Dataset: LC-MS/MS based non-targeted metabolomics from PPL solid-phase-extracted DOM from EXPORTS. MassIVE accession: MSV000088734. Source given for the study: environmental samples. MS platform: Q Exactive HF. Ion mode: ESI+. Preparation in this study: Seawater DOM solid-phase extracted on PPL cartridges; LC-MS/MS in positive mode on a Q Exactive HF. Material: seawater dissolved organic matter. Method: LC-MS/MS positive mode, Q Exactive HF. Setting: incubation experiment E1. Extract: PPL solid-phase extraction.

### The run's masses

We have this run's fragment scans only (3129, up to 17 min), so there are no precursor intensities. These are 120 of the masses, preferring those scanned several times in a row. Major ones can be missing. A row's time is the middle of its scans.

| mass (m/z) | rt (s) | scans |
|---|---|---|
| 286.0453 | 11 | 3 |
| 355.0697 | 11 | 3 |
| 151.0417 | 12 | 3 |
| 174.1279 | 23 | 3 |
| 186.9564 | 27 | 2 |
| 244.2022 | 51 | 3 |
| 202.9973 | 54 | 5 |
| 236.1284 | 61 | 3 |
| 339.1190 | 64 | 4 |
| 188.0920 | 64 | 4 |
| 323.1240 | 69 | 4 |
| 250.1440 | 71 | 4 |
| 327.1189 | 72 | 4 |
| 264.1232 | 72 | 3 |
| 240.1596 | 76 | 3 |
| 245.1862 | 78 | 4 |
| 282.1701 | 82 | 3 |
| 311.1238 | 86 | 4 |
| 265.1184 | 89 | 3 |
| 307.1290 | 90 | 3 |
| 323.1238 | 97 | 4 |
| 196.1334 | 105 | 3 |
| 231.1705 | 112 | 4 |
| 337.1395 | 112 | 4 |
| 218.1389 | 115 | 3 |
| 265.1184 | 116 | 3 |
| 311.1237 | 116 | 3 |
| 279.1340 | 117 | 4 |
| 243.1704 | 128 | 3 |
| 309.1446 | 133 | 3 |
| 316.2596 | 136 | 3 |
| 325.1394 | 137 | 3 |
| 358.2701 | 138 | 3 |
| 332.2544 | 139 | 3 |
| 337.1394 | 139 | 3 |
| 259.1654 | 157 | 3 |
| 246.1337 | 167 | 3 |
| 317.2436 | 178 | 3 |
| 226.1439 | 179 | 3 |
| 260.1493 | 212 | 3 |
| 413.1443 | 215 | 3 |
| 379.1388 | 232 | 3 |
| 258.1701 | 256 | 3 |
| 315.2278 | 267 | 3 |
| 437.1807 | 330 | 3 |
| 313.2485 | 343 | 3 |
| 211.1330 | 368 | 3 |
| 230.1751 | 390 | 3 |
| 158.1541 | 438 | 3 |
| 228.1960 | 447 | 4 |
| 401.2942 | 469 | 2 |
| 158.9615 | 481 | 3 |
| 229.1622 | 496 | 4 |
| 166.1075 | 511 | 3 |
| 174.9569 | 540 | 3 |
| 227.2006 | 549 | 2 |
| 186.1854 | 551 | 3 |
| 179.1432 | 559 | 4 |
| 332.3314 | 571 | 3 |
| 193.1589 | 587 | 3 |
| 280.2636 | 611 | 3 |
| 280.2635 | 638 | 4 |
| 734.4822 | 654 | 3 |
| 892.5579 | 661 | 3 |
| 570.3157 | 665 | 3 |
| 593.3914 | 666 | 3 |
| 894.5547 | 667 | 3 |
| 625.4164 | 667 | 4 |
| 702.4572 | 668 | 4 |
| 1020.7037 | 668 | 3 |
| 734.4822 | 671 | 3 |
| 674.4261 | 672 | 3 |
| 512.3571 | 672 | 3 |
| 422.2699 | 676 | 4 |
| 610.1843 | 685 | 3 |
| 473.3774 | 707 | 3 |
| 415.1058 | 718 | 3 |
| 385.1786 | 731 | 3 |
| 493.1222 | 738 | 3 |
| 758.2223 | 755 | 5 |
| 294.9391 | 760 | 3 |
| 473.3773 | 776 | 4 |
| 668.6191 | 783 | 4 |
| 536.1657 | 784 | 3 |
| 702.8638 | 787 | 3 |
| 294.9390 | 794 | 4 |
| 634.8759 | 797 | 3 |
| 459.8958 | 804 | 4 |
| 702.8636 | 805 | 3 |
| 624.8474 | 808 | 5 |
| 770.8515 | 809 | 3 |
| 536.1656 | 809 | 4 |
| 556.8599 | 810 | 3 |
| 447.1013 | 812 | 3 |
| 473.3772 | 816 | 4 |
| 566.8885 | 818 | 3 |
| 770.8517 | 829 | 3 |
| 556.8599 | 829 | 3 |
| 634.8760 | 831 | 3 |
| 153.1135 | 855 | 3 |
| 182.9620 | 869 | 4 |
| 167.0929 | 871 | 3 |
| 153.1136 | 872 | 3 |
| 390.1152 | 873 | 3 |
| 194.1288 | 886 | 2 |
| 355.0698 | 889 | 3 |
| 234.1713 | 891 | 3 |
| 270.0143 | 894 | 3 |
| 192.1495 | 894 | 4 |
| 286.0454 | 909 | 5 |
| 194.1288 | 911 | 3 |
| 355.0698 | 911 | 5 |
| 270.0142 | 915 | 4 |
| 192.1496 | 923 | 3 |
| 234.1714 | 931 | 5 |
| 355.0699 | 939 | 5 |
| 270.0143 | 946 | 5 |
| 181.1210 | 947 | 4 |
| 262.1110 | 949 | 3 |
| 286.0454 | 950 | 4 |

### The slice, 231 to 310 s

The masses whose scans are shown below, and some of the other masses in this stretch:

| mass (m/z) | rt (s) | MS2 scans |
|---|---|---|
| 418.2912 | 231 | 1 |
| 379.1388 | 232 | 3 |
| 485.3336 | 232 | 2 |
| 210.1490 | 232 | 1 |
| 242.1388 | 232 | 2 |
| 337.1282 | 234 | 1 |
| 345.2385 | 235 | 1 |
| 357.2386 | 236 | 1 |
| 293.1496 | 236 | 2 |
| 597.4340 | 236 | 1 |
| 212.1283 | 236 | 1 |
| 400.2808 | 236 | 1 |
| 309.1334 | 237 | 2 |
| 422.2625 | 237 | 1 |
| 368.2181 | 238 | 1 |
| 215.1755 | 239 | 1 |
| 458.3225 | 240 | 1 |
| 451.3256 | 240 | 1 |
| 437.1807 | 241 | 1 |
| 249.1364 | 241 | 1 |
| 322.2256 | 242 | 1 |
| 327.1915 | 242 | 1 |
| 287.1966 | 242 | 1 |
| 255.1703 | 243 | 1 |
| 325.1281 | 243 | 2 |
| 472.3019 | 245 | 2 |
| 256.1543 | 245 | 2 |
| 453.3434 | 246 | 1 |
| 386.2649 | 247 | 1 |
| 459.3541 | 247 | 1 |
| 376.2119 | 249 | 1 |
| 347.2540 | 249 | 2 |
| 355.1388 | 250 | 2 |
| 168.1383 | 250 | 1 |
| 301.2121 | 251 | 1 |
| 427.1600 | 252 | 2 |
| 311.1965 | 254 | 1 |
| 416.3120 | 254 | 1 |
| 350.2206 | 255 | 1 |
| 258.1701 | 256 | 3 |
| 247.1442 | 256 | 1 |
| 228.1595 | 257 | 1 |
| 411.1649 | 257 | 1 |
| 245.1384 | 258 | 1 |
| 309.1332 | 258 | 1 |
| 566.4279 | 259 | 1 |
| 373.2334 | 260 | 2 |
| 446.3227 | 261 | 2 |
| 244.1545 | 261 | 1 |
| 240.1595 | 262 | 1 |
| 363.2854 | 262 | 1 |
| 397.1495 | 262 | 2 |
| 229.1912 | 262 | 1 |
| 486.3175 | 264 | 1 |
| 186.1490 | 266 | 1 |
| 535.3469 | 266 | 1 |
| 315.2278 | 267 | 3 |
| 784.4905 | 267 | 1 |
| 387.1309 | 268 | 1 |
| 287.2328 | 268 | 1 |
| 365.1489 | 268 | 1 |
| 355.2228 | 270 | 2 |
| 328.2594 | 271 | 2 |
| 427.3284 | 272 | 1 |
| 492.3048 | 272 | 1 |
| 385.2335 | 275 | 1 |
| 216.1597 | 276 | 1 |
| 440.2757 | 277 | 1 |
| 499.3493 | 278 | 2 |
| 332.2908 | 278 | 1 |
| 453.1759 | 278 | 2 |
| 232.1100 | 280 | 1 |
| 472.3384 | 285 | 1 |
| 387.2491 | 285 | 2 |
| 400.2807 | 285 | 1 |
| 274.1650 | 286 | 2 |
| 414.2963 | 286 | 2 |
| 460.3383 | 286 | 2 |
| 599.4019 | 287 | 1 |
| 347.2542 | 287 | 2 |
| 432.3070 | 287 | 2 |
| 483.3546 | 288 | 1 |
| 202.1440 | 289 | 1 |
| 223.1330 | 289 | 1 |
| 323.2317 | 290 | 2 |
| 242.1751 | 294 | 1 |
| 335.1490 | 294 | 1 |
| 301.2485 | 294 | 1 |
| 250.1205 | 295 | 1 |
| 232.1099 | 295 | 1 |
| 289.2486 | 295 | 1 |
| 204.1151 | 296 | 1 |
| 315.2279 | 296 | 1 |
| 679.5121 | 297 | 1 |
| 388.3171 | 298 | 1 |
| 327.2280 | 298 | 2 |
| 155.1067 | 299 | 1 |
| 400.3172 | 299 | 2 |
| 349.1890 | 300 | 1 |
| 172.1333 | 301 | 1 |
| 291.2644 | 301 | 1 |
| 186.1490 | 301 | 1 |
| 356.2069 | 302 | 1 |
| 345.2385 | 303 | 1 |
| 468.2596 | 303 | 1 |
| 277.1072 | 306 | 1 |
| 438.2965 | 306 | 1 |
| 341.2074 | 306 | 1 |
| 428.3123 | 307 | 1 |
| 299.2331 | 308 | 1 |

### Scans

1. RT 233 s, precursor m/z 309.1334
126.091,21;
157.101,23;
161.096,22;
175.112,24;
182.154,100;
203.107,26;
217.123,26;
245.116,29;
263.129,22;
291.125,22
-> Ion C16H21O6+, likely [M+H]+ of C16H20O6; structure open. Confidence 0.91.
Assigned peaks: m/z 263.129 C15H19O4+ | m/z 217.123 C14H17O2+ | m/z 203.107 C13H15O2+ | m/z 175.112 C12H15O+ | m/z 161.096 C11H13O+ | m/z 157.101 C12H13+

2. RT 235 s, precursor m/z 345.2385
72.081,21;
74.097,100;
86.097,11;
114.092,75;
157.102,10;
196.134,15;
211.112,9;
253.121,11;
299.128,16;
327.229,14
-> Ion C17H33N2O5+, likely [M+H]+ of C17H32N2O5; structure open. A better scan would help confirm this. Confidence 0.84.
Assigned peaks: m/z 327.229 C17H31N2O4+ | m/z 196.134 C11H18NO2+ | m/z 157.102 C12H13+ | m/z 114.092 C6H12NO+ | m/z 86.097 C5H12N+ | m/z 74.097 C4H12N+ | m/z 72.081 C4H10N+

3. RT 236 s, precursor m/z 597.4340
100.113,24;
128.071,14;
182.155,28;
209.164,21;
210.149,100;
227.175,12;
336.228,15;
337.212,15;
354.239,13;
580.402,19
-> Ion C30H57N6O6+, likely [M+H]+ of C30H56N6O6; structure open. Confidence 0.93.
Assigned peaks: m/z 354.239 C18H32N3O4+ | m/z 337.212 C16H27N5O3+• | m/z 336.228 C16H28N6O2+• | m/z 210.149 C12H20NO2+ | m/z 209.164 C10H19N5+• | m/z 182.155 C11H20NO+ | m/z 128.071 C6H10NO2+ | m/z 100.113 C6H14N+
Ranked candidates for C30H56N6O6 [M+H]+: NC(=O)CCCCC(=O)NCCCCCCNC(=O)CCCCC(=O)NCCCCCCNC(=O)CCCCC(N)=O (in silico): 14% | something else: 86%

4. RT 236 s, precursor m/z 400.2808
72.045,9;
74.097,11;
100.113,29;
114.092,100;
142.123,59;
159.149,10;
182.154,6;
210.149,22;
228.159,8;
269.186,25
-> Tentatively 6-[6-(6-acetamidohexanoylamino)hexanoylamino]hexanoic acid, CC(=O)NCCCCCC(=O)NCCCCCC(=O)NCCCCCC(=O)O or a related isomer (C20H37N3O5, [M+H]+). Confidence 0.50.
Assigned peaks: m/z 269.186 C14H25N2O3+ | m/z 228.159 C12H22NO3+ | m/z 210.149 C12H20NO2+ | m/z 182.154 C11H20NO+ | m/z 159.149 C8H19N2O+ | m/z 142.123 C8H16NO+ | m/z 114.092 C6H12NO+ | m/z 100.113 C6H14N+ | m/z 74.097 C4H12N+ | m/z 72.045 C3H6NO+

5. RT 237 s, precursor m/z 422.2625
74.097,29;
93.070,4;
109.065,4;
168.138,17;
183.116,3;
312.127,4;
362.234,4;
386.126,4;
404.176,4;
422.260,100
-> Elutes with scan 4, and together they fit one molecule, C20H37N3O5, as [M+H]+ there and [M+Na]+ here. From this scan alone: Fragments with one fitting formula: 109.065 C7H9O+, 93.070 C7H9+, 74.097 C4H12N+.

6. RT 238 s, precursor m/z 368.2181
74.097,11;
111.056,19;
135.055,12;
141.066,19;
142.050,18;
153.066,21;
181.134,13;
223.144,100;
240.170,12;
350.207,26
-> Ion C18H30N3O5+, likely [M+H]+ of C18H29N3O5; structure open. Confidence 0.83.
Assigned peaks: m/z 223.144 C12H19N2O2+ | m/z 181.134 C10H17N2O+ | m/z 153.066 C7H9N2O2+ | m/z 142.050 C6H8NO3+ | m/z 141.066 C6H9N2O2+ | m/z 135.055 C7H7N2O+ | m/z 111.056 C5H7N2O+ | m/z 74.097 C4H12N+

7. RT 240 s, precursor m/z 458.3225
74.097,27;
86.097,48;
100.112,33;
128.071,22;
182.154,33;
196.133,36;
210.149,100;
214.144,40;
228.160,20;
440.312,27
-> Ion C23H44N3O6+, likely [M+H]+ of C23H43N3O6; structure open. Confidence 0.90.
Assigned peaks: m/z 228.160 C12H22NO3+ | m/z 214.144 C11H20NO3+ | m/z 210.149 C12H20NO2+ | m/z 196.133 C11H18NO2+ | m/z 182.154 C11H20NO+ | m/z 128.071 C6H10NO2+ | m/z 100.112 C6H14N+ | m/z 86.097 C5H12N+ | m/z 74.097 C4H12N+

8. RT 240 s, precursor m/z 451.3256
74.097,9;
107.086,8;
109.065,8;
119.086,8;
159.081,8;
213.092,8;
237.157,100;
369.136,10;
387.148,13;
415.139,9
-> Ion C22H44N4NaO4+, likely [2M+Na]+ of C11H22N2O2; structure open. Another ion of the same compound would help confirm this. Confidence 0.84.
Assigned peaks: m/z 213.092 C14H13O2+ | m/z 159.081 C11H11O+ | m/z 119.086 C9H11+ | m/z 109.065 C7H9O+ | m/z 107.086 C8H11+ | m/z 74.097 C4H12N+

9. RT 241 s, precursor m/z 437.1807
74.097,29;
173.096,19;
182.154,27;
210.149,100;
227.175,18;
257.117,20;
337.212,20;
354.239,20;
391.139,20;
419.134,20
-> Mass differences fit C2H6O to 391.139, C6H12O6 to 257.117. Fragments with one fitting formula: 74.097 C4H12N+.

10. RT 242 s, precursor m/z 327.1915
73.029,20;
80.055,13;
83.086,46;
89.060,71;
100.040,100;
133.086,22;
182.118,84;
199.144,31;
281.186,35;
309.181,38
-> Composition C16H27N2O5+; not identified further. Confidence 0.99.
Assigned peaks: m/z 281.186 C15H25N2O3+ | m/z 199.144 C10H19N2O2+ | m/z 182.118 C10H16NO2+ | m/z 133.086 C6H13O3+ | m/z 100.040 C4H6NO2+ | m/z 89.060 C4H9O2+ | m/z 83.086 C6H11+ | m/z 73.029 C3H5O2+

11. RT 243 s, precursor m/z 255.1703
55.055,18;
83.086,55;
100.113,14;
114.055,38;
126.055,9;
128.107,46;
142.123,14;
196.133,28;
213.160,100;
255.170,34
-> Best ion formula, uncertain: C13H23N2O3+. Confidence 0.72.
Assigned peaks: m/z 255.170 C13H23N2O3+ precursor | m/z 213.160 C11H21N2O2+ | m/z 196.133 C11H18NO2+ | m/z 142.123 C8H16NO+ | m/z 128.107 C7H14NO+ | m/z 126.055 C6H8NO2+ | m/z 114.055 C5H8NO2+ | m/z 100.113 C6H14N+ | m/z 83.086 C6H11+ | m/z 55.055 C4H7+
Ranked candidates for C13H22N2O3 [M+H]+: N-[6-(3-methyl-2,5-dioxopyrrolidin-1-yl)hexyl]acetamide, CC(=O)NCCCCCCN1C(=O)CC(C)C1=O: 16% | something else: 84%

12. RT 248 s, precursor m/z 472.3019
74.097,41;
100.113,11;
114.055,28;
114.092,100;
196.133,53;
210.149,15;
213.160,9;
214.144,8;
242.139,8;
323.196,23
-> Ion C23H42N3O7+, likely [M+H]+ of C23H41N3O7; structure open. Confidence 0.95.
Assigned peaks: m/z 242.139 C12H20NO4+ | m/z 214.144 C11H20NO3+ | m/z 213.160 C11H21N2O2+ | m/z 210.149 C12H20NO2+ | m/z 196.133 C11H18NO2+ | m/z 114.092 C6H12NO+ | m/z 114.055 C5H8NO2+ | m/z 100.113 C6H14N+ | m/z 74.097 C4H12N+

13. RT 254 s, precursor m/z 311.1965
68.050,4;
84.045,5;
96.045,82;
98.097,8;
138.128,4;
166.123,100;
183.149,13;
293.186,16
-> Composition C16H27N2O4+; not identified further. Confidence 0.91.
Assigned peaks: m/z 183.149 C10H19N2O+ | m/z 166.123 C10H16NO+ | m/z 138.128 C9H16N+ | m/z 98.097 C6H12N+ | m/z 96.045 C5H6NO+ | m/z 84.045 C4H6NO+

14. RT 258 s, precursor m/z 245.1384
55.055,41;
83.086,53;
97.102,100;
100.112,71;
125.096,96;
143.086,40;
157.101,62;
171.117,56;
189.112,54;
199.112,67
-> Mass differences fit C6H10O5 to 83.086. Fragments with one fitting formula: 125.096 C8H13O+, 100.112 C6H14N+, 97.102 C7H13+, 83.086 C6H11+.

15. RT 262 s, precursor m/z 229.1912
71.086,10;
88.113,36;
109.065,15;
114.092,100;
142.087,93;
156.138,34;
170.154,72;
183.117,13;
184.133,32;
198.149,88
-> Ion C12H25N2O2+, likely [M+H]+ of C12H24N2O2; structure open. Confidence 0.99.
Assigned peaks: m/z 198.149 C11H20NO2+ | m/z 184.133 C10H18NO2+ | m/z 170.154 C10H20NO+ | m/z 156.138 C9H18NO+ | m/z 142.087 C7H12NO2+ | m/z 114.092 C6H12NO+ | m/z 109.065 C7H9O+ | m/z 88.113 C5H14N+ | m/z 71.086 C5H11+

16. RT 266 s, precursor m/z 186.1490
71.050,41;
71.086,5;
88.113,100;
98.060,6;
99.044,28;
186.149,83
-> Composition C10H20NO2+; not identified further. Confidence 1.00.
Assigned peaks: m/z 186.149 C10H20NO2+ precursor | m/z 99.044 C5H7O2+ | m/z 98.060 C5H8NO+ | m/z 88.113 C5H14N+ | m/z 71.086 C5H11+ | m/z 71.050 C4H7O+

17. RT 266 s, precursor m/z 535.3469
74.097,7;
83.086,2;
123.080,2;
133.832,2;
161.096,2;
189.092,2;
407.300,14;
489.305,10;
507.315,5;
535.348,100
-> Ion C26H48N4NaO6+, likely [M+Na]+ of C26H48N4O6; structure open. Another ion of the same compound would help confirm this. Confidence 0.92.
Assigned peaks: m/z 535.348 C26H48N4NaO6+ precursor | m/z 489.305 C24H42N4NaO5+ | m/z 407.300 C20H40N4NaO3+ | m/z 189.092 C12H13O2+ | m/z 161.096 C9H11N3+• | m/z 123.080 C8H11O+ | m/z 83.086 C6H11+ | m/z 74.097 C4H12N+

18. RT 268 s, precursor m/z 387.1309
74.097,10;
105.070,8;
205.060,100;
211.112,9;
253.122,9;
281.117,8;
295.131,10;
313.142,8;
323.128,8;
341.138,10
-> Composition C12H30NaO8P2+; not identified further. Another ion of the same compound would help confirm this. Confidence 0.98.
Assigned peaks: m/z 205.060 C6H15NaO4P+ | m/z 105.070 C8H9+

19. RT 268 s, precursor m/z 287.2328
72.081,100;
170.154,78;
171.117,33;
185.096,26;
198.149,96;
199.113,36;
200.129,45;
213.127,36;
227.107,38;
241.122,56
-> Ion C15H31N2O3+, likely [M+H]+ of C15H30N2O3; structure open. Much of the strong signal is not assigned to this ion.

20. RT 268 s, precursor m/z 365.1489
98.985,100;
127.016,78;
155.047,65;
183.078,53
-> Composition C12H31O8P2+; not identified further. Confidence 1.00.
Assigned peaks: m/z 183.078 C6H16O4P+ | m/z 155.047 C4H12O4P+ | m/z 127.016 C2H8O4P+ | m/z 98.985 H4O4P+

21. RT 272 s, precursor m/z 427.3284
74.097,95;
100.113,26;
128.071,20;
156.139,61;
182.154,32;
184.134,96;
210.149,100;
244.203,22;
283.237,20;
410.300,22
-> Ion C22H43N4O4+, likely [M+H]+ of C22H42N4O4; structure open. Confidence 0.92.
Assigned peaks: m/z 244.203 C12H26N3O2+ | m/z 210.149 C12H20NO2+ | m/z 184.134 C10H18NO2+ | m/z 182.154 C11H20NO+ | m/z 156.139 C9H18NO+ | m/z 128.071 C6H10NO2+ | m/z 100.113 C6H14N+ | m/z 74.097 C4H12N+

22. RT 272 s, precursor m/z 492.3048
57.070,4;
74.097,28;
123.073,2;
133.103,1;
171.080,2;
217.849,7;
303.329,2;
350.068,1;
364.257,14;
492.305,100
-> Ion C24H43N3NaO6+, likely [M+Na]+ of C24H43N3O6; structure open. Another ion of the same compound would help confirm this. Confidence 0.81.
Assigned peaks: m/z 492.305 C24H43N3NaO6+ precursor | m/z 171.080 C12H11O+ | m/z 74.097 C4H12N+ | m/z 57.070 C4H9+

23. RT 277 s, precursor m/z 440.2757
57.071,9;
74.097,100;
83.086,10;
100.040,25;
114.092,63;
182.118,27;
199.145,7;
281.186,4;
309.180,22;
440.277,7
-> Best ion formula, uncertain: C22H38N3O6+. Another ion of the same compound would help confirm this. Confidence 0.72.
Assigned peaks: m/z 440.277 C22H38N3O6+ precursor | m/z 281.186 C15H25N2O3+ | m/z 199.145 C10H19N2O2+ | m/z 182.118 C10H16NO2+ | m/z 114.092 C6H12NO+ | m/z 100.040 C4H6NO2+ | m/z 83.086 C6H11+ | m/z 74.097 C4H12N+ | m/z 57.071 C4H9+

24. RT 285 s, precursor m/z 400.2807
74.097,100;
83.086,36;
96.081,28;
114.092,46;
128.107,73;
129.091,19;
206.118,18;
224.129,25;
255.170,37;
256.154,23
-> Best ion formula, uncertain: C20H38N3O5+. Confidence 0.56.
Assigned peaks: m/z 224.129 C12H18NO3+ | m/z 206.118 C12H16NO2+ | m/z 129.091 C7H13O2+ | m/z 128.107 C7H14NO+ | m/z 114.092 C6H12NO+ | m/z 96.081 C6H10N+ | m/z 83.086 C6H11+ | m/z 74.097 C4H12N+

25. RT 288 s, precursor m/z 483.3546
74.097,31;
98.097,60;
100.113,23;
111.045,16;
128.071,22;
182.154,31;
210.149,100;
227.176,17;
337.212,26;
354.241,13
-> Ion C25H47N4O5+, likely [M+H]+ of C25H46N4O5; structure open. Confidence 0.85.
Assigned peaks: m/z 354.241 C18H32N3O4+ | m/z 227.176 C12H23N2O2+ | m/z 210.149 C12H20NO2+ | m/z 182.154 C11H20NO+ | m/z 128.071 C6H10NO2+ | m/z 111.045 C6H7O2+ | m/z 100.113 C6H14N+ | m/z 98.097 C6H12N+ | m/z 74.097 C4H12N+

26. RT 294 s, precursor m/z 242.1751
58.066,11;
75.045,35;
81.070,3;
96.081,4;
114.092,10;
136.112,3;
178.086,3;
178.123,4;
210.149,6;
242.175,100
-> Composition C13H24NO3+; not identified further. Confidence 0.99.
Assigned peaks: m/z 242.175 C13H24NO3+ precursor | m/z 210.149 C12H20NO2+ | m/z 178.123 C11H16NO+ | m/z 136.112 C9H14N+ | m/z 114.092 C6H12NO+ | m/z 96.081 C6H10N+ | m/z 81.070 C6H9+ | m/z 75.045 C3H7O2+ | m/z 58.066 C3H8N+

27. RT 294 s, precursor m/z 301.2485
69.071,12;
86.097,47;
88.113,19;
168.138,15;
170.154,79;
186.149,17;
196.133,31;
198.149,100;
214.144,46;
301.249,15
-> Ion C16H33N2O3+, likely [M+H]+ of C16H32N2O3; structure open. Confidence 0.99.
Assigned peaks: m/z 301.249 C16H33N2O3+ precursor | m/z 214.144 C11H20NO3+ | m/z 198.149 C11H20NO2+ | m/z 186.149 C10H20NO2+ | m/z 170.154 C10H20NO+ | m/z 168.138 C10H18NO+ | m/z 88.113 C5H14N+ | m/z 86.097 C5H12N+ | m/z 69.071 C5H9+
Ranked candidates for C16H32N2O3 [M+H]+: CCCCCNC(=O)CCCCC(=O)NCCCCCO (in silico): 18% | something else: 82%

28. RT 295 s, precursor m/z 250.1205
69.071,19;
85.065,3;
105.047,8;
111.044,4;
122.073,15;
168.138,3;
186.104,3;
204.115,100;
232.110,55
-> Ion C11H21ClNO3+, likely [M+H]+ of C11H20ClNO3; structure open. Confidence 0.97.
Assigned peaks: m/z 232.110 C11H19ClNO2+ | m/z 204.115 C10H19ClNO+ | m/z 122.073 C5H13ClN+ | m/z 105.047 C5H10Cl+ | m/z 69.071 C5H9+
Ranked candidates for C11H20ClNO3 [M+H]+: O=C(O)CCCCC(=O)NCCCCCCl (in silico): 21% | something else: 79%

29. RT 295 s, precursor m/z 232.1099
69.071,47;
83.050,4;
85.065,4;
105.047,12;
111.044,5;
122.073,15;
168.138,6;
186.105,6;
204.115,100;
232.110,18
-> Elutes with scan 28, and together they fit one molecule, C11H20ClNO3, as [M+H]+ there and [M+H-H2O]+ here. So this ion is probably C11H19ClNO2+.
Assigned peaks: m/z 232.110 C11H19ClNO2+ precursor | m/z 204.115 C10H19ClNO+ | m/z 186.105 C10H17ClN+ | m/z 168.138 C10H18NO+ | m/z 122.073 C5H13ClN+ | m/z 111.044 C6H7O2+ | m/z 105.047 C5H10Cl+ | m/z 85.065 C5H9O+ | m/z 83.050 C5H7O+ | m/z 69.071 C5H9+

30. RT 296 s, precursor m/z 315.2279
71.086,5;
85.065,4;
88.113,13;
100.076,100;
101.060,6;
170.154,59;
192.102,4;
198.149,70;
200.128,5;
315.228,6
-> Ion C16H31N2O4+, likely [M+H]+ of C16H30N2O4; structure open. Confidence 0.98.
Assigned peaks: m/z 315.228 C16H31N2O4+ precursor | m/z 200.128 C10H18NO3+ | m/z 198.149 C11H20NO2+ | m/z 170.154 C10H20NO+ | m/z 101.060 C5H9O2+ | m/z 100.076 C5H10NO+ | m/z 88.113 C5H14N+ | m/z 85.065 C5H9O+ | m/z 71.086 C5H11+
Ranked candidates for C16H30N2O4 [M+H]+: CCCCCNC(=O)CCCCC(=O)NCCCCC(=O)O (in silico): 11% | something else: 89%

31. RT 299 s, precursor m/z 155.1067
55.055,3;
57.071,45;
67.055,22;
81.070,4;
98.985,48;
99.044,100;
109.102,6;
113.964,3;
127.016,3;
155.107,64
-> Ion C9H15O2+, likely [M+H]+ of C9H14O2; structure open. Confidence 0.96.
Assigned peaks: m/z 155.107 C9H15O2+ precursor | m/z 109.102 C8H13+ | m/z 99.044 C5H7O2+ | m/z 67.055 C5H7+ | m/z 57.071 C4H9+

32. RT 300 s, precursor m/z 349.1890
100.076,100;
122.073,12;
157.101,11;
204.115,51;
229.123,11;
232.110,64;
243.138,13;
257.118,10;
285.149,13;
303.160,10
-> Probably not a sample metabolite as such: calcium adduct ion, CaC13H31N3O5+. Confidence 0.51.

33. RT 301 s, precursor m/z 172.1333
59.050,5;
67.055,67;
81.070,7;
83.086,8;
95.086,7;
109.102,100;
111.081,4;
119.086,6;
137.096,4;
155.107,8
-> Comes out with scan 31, and the two masses fit one molecule, C9H14O2, as [M+H]+ there and [M+NH4]+ here. The ion is then C9H18NO2+.
Assigned peaks: m/z 155.107 C9H15O2+ | m/z 137.096 C9H13O+ | m/z 119.086 C9H11+ | m/z 109.102 C8H13+ | m/z 95.086 C7H11+ | m/z 83.086 C6H11+ | m/z 81.070 C6H9+ | m/z 67.055 C5H7+ | m/z 59.050 C3H7O+

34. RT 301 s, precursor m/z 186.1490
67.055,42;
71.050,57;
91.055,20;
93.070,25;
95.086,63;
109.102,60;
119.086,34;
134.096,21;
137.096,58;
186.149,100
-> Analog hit: gabapentin | NCC1(CC(=O)O)CCCCC1 | [M+H]+ | delta +14.0157 | +CH2. So [M+H]+ of C10H19NO2. The link is tentative.
Assigned peaks: m/z 186.149 C10H20NO2+ precursor | m/z 137.096 C9H13O+ | m/z 119.086 C9H11+ | m/z 109.102 C8H13+ | m/z 95.086 C7H11+ | m/z 93.070 C7H9+ | m/z 91.055 C7H7+ | m/z 71.050 C4H7O+ | m/z 67.055 C5H7+

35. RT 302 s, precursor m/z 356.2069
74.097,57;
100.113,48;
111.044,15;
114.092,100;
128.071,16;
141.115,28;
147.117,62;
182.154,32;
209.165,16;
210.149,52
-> Best ion formula, uncertain: C18H30NO6+. Confidence 0.57.
Assigned peaks: m/z 210.149 C12H20NO2+ | m/z 182.154 C11H20NO+ | m/z 147.117 C11H15+ | m/z 128.071 C6H10NO2+ | m/z 114.092 C6H12NO+ | m/z 111.044 C6H7O2+ | m/z 100.113 C6H14N+ | m/z 74.097 C4H12N+

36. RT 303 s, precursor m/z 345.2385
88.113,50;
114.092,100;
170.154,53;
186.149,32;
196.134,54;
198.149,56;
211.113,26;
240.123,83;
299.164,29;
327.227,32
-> Best ion formula, uncertain: C17H33N2O5+. Confidence 0.53.
Assigned peaks: m/z 198.149 C11H20NO2+ | m/z 196.134 C11H18NO2+ | m/z 186.149 C10H20NO2+ | m/z 170.154 C10H20NO+ | m/z 114.092 C6H12NO+ | m/z 88.113 C5H14N+

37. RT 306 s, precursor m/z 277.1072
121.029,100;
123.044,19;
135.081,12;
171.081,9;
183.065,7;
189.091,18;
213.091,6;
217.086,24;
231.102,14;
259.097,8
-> Ion C15H17O5+, likely [M+H]+ of C15H16O5; structure open. Confidence 0.91.
Assigned peaks: m/z 259.097 C15H15O4+ | m/z 231.102 C14H15O3+ | m/z 217.086 C13H13O3+ | m/z 213.091 C14H13O2+ | m/z 189.091 C12H13O2+ | m/z 183.065 C9H11O4+ | m/z 171.081 C12H11O+ | m/z 135.081 C9H11O+ | m/z 123.044 C7H7O2+ | m/z 121.029 C7H5O2+

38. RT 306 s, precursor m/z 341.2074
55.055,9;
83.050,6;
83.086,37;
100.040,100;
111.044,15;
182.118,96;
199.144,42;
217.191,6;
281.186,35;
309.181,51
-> Ion C17H29N2O5+, likely [M+H]+ of C17H28N2O5; structure open. Confidence 0.83.
Assigned peaks: m/z 309.181 C16H25N2O4+ | m/z 281.186 C15H25N2O3+ | m/z 217.191 C11H25N2O2+ | m/z 199.144 C10H19N2O2+ | m/z 182.118 C10H16NO2+ | m/z 111.044 C6H7O2+ | m/z 100.040 C4H6NO2+ | m/z 83.086 C6H11+ | m/z 83.050 C5H7O+ | m/z 55.055 C4H7+

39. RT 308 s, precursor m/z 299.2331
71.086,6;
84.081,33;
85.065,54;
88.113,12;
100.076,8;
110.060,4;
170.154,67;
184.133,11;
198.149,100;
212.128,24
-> Ion C16H31N2O3+, likely [M+H]+ of C16H30N2O3; structure open. Confidence 0.92.
Assigned peaks: m/z 212.128 C11H18NO3+ | m/z 198.149 C11H20NO2+ | m/z 184.133 C10H18NO2+ | m/z 170.154 C10H20NO+ | m/z 100.076 C5H10NO+ | m/z 88.113 C5H14N+ | m/z 85.065 C5H9O+ | m/z 84.081 C5H10N+ | m/z 71.086 C5H11+

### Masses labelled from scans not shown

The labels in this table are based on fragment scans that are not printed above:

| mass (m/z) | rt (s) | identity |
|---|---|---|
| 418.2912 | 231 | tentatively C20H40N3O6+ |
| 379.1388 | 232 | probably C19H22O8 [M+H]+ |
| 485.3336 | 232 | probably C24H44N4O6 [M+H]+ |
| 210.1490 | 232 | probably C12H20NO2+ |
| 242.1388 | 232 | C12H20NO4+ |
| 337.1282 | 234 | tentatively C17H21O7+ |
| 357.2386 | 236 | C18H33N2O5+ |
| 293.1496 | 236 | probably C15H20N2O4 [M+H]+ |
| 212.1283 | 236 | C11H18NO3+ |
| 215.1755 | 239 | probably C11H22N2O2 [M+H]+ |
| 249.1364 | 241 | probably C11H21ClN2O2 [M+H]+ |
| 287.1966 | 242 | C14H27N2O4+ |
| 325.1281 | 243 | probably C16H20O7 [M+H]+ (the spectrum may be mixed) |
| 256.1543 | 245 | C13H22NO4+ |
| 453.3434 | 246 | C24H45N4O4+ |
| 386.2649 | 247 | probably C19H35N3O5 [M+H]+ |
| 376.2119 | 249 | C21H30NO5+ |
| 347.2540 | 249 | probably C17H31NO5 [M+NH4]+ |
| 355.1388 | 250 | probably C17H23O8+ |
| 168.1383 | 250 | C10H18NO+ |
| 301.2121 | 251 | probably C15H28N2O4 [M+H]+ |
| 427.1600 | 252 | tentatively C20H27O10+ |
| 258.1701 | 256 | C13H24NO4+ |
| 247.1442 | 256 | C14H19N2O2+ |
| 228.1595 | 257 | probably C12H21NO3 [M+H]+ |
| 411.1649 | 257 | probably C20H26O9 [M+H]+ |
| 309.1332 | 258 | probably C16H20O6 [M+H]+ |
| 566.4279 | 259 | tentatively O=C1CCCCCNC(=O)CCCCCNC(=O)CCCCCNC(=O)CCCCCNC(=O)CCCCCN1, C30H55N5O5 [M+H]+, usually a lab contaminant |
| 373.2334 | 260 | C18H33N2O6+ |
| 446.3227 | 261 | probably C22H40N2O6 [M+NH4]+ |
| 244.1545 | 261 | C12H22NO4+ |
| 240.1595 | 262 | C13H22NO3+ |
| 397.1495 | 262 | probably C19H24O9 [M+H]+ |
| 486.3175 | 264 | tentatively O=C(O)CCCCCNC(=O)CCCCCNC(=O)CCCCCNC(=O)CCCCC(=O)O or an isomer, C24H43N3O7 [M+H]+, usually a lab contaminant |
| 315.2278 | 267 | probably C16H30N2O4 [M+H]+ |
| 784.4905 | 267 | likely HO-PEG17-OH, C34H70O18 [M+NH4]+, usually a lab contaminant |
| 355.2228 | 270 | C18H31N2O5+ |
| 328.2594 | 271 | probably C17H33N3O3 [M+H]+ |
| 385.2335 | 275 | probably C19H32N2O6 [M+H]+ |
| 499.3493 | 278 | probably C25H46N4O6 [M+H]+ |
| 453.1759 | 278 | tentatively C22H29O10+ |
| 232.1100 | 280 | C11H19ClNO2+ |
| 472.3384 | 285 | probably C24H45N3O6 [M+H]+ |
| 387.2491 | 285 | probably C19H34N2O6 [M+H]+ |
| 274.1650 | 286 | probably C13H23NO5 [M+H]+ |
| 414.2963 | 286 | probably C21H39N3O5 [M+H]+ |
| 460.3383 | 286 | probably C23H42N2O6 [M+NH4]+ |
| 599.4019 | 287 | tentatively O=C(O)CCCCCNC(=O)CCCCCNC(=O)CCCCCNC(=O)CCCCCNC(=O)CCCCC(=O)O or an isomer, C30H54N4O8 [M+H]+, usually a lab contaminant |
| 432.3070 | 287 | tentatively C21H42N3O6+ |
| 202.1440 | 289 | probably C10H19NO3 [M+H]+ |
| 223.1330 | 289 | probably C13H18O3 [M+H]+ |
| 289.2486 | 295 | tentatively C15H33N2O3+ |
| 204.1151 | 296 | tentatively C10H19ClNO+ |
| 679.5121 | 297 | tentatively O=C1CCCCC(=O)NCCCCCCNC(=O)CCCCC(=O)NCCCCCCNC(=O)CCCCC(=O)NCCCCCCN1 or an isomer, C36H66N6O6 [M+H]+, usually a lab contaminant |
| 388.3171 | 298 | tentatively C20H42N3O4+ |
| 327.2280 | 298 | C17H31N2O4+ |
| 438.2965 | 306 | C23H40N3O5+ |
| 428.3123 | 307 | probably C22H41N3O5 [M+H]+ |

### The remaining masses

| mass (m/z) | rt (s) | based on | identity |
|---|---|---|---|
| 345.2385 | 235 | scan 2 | probably C17H32N2O5 [M+H]+ |
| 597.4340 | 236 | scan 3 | probably C30H56N6O6 [M+H]+ |
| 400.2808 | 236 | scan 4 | tentatively 6-[6-(6-acetamidohexanoylamino)hexanoylamino]hexanoic acid or an isomer, C20H37N3O5 [M+H]+, usually a lab contaminant |
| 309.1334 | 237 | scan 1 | probably C16H20O6 [M+H]+ |
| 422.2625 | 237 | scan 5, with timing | probably [M+Na]+ of the molecule that gives 400.2808 (C20H37N3O5), usually a lab contaminant |
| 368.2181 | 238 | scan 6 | probably C18H29N3O5 [M+H]+ |
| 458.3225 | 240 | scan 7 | probably C23H43N3O6 [M+H]+ |
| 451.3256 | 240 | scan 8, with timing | probably [2M+Na]+ of the molecule that gives 215.1755 (C11H22N2O2) |
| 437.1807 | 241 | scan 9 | unknown |
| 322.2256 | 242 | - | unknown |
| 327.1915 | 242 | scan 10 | C16H27N2O5+ |
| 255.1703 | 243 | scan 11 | tentatively C13H23N2O3+ |
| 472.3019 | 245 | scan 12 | probably C23H41N3O7 [M+H]+ |
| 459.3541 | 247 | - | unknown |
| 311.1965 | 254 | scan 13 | C16H27N2O4+ |
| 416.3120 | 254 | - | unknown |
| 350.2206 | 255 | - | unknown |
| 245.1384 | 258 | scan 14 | unknown |
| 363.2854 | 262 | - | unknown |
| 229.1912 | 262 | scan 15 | probably C12H24N2O2 [M+H]+ |
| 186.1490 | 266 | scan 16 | C10H20NO2+ |
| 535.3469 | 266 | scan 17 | probably C26H48N4O6 [M+Na]+ |
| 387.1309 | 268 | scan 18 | probably C12H30NaO8P2+ |
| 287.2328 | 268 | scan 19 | probably C15H30N2O3 [M+H]+ (the spectrum may be mixed) |
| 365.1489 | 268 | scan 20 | C12H31O8P2+ |
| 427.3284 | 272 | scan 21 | probably C22H42N4O4 [M+H]+ |
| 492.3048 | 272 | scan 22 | probably C24H43N3O6 [M+Na]+ |
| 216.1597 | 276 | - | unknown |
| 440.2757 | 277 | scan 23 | tentatively C22H38N3O6+ |
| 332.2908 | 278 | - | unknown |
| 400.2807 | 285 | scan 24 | tentatively C20H38N3O5+ |
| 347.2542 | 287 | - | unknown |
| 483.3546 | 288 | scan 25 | probably C25H46N4O5 [M+H]+ |
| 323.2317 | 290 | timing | probably [M+Na]+ of the molecule that gives 301.2485 (C16H32N2O3) |
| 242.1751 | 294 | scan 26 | C13H24NO3+ |
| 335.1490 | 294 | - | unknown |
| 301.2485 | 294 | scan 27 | probably C16H32N2O3 [M+H]+ |
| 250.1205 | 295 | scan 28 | probably C11H20ClNO3 [M+H]+ |
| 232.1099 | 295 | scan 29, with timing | probably [M+H-H2O]+ of the molecule that gives 250.1205 (C11H20ClNO3) |
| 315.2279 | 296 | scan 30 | probably C16H30N2O4 [M+H]+ |
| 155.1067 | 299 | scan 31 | probably C9H14O2 [M+H]+ |
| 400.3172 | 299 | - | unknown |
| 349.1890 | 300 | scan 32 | probably a calcium adduct ion |
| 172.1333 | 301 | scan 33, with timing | probably [M+NH4]+ of the molecule that gives 155.1067 (C9H14O2) |
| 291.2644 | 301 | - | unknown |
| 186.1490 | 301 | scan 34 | probably C10H19NO2 [M+H]+ |
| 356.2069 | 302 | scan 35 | tentatively C18H30NO6+ |
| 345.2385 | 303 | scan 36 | tentatively C17H33N2O5+ |
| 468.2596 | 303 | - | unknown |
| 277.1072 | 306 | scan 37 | probably C15H16O5 [M+H]+ |
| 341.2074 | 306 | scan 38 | probably C17H28N2O5 [M+H]+ |
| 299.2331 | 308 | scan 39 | probably C16H30N2O3 [M+H]+ |

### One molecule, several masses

- At 236 s, 2 masses probably come from one molecule, tentatively 6-[6-(6-acetamidohexanoylamino)hexanoylamino]hexanoic acid or an isomer (C20H37N3O5), usually a lab contaminant: 400.2808 [M+H]+ and 422.2625 [M+Na]+.
- At 239 s, 2 masses probably come from one molecule, C11H22N2O2: 215.1755 [M+H]+ and 451.3256 [2M+Na]+.
- At 294 s, 2 masses probably come from one molecule, C16H32N2O3: 301.2485 [M+H]+ and 323.2317 [M+Na]+.
- At 295 s, 2 masses probably come from one molecule, C11H20ClNO3: 250.1205 [M+H]+ and 232.1099 [M+H-H2O]+.
- At 299 s, 2 masses probably come from one molecule, C9H14O2: 155.1067 [M+H]+ and 172.1333 [M+NH4]+.